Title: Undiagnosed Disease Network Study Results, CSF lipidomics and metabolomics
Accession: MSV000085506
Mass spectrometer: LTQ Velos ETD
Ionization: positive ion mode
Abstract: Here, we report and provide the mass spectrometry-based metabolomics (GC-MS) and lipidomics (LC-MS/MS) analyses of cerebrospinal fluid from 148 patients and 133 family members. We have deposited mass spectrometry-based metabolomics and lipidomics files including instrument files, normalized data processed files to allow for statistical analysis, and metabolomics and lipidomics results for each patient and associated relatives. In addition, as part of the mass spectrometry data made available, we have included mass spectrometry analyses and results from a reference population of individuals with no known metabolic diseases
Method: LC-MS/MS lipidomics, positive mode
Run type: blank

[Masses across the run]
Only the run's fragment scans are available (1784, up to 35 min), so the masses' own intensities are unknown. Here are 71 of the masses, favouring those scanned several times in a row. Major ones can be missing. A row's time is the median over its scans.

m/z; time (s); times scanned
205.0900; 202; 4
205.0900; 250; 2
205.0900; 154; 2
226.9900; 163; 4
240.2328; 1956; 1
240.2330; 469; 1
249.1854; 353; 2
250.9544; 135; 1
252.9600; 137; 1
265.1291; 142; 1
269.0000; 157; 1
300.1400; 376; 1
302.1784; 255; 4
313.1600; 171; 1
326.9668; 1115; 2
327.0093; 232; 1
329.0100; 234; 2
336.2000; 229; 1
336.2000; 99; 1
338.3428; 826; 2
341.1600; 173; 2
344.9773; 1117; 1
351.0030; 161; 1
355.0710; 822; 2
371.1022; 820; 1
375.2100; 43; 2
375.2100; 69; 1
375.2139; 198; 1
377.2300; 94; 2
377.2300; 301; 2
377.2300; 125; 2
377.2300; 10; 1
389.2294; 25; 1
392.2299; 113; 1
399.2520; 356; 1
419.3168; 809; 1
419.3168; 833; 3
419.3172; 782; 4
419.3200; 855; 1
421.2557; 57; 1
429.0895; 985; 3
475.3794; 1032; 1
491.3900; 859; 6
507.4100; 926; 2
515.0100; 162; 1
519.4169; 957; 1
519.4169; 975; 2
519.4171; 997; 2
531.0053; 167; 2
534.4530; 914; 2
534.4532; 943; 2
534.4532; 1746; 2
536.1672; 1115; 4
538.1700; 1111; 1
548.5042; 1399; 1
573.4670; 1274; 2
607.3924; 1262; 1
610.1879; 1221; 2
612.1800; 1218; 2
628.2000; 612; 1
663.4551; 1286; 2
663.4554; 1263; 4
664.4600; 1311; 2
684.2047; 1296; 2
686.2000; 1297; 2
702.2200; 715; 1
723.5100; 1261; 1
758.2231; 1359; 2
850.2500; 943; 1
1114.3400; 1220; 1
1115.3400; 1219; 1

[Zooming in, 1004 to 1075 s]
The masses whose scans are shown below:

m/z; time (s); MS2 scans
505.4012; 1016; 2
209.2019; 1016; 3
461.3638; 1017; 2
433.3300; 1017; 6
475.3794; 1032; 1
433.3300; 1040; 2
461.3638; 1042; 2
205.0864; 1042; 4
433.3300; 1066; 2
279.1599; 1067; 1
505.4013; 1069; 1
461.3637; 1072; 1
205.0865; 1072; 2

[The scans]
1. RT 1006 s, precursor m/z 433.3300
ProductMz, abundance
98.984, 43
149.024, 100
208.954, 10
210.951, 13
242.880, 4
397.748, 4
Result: Best ion formula, uncertain: C27H45O4+. Estimated probability 0.58.
Chance of each structure for C27H44O4 [M+H]+: 2-O-decyl 1-O-nonyl benzene-1,2-dicarboxylate, CCCCCCCCCCOC(=O)c1ccccc1C(=O)OCCCCCCCCC 16% | something else 84%

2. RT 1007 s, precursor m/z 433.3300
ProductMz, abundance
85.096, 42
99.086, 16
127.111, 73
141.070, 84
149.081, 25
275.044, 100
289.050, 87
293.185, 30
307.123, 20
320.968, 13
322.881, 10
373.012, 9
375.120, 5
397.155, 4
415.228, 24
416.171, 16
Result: Best ion formula, uncertain: C27H45O4+. This scan alone may not settle the call. Much of the strong signal is not assigned to this ion.

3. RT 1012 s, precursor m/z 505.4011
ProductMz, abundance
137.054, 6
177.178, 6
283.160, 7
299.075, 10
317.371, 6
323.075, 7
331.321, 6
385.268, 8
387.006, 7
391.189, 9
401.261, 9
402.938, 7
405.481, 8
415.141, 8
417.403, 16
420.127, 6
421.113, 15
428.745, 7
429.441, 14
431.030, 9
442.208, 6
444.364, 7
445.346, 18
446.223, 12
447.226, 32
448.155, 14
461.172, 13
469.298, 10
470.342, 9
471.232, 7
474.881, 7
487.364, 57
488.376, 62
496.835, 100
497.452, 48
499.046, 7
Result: Precursor loses NH3 to 488.376. Assigned ions: 488.376 C30H50NO4+, 445.346 C27H45N2O3+, 331.321 C20H43O3+. Best ion formula, uncertain: C30H53N2O4+.

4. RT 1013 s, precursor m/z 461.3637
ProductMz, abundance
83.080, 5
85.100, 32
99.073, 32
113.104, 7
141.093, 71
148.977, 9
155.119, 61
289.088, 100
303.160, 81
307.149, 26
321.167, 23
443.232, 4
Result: Best ion formula, uncertain: C29H49O4+. This scan alone may not settle the call. Much of the strong signal is not assigned to this ion.

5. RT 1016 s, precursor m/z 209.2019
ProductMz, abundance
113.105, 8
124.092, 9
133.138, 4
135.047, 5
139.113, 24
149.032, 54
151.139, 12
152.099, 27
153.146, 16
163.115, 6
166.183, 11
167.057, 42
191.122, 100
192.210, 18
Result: The ion is C13H25N2+. This scan alone may not settle the call.

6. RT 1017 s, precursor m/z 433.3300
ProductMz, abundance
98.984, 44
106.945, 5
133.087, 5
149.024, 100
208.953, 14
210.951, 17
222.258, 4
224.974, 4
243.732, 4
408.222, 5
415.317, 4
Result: Best ion formula, uncertain: C27H45O4+. Estimated probability 0.58.
Chance of each structure for C27H44O4 [M+H]+: 2-O-decyl 1-O-nonyl benzene-1,2-dicarboxylate, CCCCCCCCCCOC(=O)c1ccccc1C(=O)OCCCCCCCCC 16% | something else 84%

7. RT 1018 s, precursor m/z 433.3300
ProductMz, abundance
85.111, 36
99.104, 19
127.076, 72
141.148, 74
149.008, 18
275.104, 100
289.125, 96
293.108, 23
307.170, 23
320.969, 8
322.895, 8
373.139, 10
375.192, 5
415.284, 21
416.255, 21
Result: Best ion formula, uncertain: C27H45O4+. This scan alone may not settle the call. Much of the strong signal is not assigned to this ion.

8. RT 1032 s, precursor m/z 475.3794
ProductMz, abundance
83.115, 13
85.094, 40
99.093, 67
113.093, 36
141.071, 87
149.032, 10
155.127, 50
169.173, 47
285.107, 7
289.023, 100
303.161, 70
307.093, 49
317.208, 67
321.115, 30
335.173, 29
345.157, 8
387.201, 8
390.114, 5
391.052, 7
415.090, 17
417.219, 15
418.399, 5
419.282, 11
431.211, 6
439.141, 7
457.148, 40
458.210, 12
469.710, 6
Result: Best ion formula, uncertain: C30H51O4+. This scan alone may not settle the call. Much of the strong signal is not assigned to this ion.

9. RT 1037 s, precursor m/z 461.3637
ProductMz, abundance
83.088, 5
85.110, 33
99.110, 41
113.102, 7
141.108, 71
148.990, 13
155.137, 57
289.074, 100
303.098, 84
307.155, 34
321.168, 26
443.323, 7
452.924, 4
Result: The ion is C29H49O4+. This scan alone may not settle the call. Much of the strong signal is not assigned to this ion.

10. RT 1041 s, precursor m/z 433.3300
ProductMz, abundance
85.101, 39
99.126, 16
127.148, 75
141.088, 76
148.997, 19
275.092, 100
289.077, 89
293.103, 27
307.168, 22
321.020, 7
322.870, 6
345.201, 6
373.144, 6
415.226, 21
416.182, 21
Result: Best ion formula, uncertain: C27H45O4+. This scan alone may not settle the call. Much of the strong signal is not assigned to this ion.

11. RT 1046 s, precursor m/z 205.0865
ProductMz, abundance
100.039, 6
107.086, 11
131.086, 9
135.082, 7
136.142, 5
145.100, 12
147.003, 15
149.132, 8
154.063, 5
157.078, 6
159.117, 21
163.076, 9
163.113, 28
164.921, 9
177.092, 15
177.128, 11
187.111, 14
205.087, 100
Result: Precursor loses CO to 177.092, C2H2O to 163.076, C2H2O3 to 131.086. Best ion formula, uncertain: C12H13O3+. This scan alone may not settle the call.

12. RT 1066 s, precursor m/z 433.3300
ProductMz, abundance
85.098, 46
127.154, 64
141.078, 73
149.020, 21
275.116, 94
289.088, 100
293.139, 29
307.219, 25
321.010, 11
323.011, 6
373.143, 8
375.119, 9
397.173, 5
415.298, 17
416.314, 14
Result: Best ion formula, uncertain: C27H45O4+. This scan alone may not settle the call. Much of the strong signal is not assigned to this ion.

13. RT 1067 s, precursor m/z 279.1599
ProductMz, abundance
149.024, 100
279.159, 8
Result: Ion C16H23O4+, likely [M+H]+ of C16H22O4; structure open. Estimated probability 0.83.
Chance of each structure for C16H22O4 [M+H]+: Dibutyl phthalate, CCCCOC(=O)c1ccccc1C(=O)OCCCC 26% | Diisobutyl phthalate, CC(C)COC(=O)c1ccccc1C(=O)OCC(C)C 6% | Octyl hydrogen phthalate, CCCCCCCCOC(=O)c1ccccc1C(=O)O 5% | something else 63%

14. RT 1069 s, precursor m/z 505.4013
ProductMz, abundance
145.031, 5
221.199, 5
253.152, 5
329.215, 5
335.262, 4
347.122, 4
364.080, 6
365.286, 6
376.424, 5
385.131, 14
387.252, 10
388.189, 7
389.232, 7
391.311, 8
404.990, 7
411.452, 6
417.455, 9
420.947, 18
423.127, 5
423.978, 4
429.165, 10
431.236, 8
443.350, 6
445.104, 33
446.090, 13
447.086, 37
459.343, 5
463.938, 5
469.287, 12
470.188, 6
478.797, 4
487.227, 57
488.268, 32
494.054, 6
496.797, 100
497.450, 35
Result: Best ion formula, uncertain: C30H53N2O4+. This scan alone may not settle the call. Much of the strong signal is not assigned to this ion.

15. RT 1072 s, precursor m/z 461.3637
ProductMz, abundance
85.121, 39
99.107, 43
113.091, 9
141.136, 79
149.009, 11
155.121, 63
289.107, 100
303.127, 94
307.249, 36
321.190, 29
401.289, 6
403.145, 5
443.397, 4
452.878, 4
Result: Best ion formula, uncertain: C29H49O4+. This scan alone may not settle the call. Much of the strong signal is not assigned to this ion.

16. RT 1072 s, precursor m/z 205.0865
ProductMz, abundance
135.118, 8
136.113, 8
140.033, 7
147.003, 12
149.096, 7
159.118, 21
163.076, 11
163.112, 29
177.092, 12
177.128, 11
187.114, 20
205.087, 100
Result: Precursor loses CO to 177.092, C2H2O to 163.076. Best ion formula, uncertain: C12H13O3+. This scan alone may not settle the call.

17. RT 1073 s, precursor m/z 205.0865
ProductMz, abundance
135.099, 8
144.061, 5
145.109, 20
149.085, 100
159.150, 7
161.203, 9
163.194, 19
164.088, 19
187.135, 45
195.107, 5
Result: Best ion formula, uncertain: C12H13O3+. This scan alone may not settle the call. Much of the strong signal is not assigned to this ion.

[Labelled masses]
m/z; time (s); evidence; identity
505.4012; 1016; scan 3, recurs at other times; tentatively C30H53N2O4+ (perhaps background, or a peak's tail)
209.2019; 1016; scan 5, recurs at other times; probably C13H25N2+ (perhaps background, or a peak's tail)
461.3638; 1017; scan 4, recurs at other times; tentatively C29H49O4+ (the spectrum may be mixed) (perhaps background, or a peak's tail)
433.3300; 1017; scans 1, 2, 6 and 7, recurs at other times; tentatively C27H45O4+ (perhaps background, or a peak's tail)
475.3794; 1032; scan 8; tentatively C30H51O4+ (the spectrum may be mixed)
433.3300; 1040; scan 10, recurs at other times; tentatively C27H45O4+ (the spectrum may be mixed) (perhaps background, or a peak's tail)
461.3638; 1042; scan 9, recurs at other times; probably C29H49O4+ (the spectrum may be mixed) (perhaps background, or a peak's tail)
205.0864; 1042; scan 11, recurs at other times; tentatively C12H13O3+ (perhaps background, or a peak's tail)
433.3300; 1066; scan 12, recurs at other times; tentatively C27H45O4+ (the spectrum may be mixed) (perhaps background, or a peak's tail)
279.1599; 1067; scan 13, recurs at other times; probably C16H22O4 [M+H]+ (perhaps background, or a peak's tail)
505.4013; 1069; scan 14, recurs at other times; tentatively C30H53N2O4+ (the spectrum may be mixed) (perhaps background, or a peak's tail)
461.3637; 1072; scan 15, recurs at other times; tentatively C29H49O4+ (the spectrum may be mixed) (perhaps background, or a peak's tail)
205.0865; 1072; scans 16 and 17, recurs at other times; tentatively C12H13O3+ (perhaps background, or a peak's tail)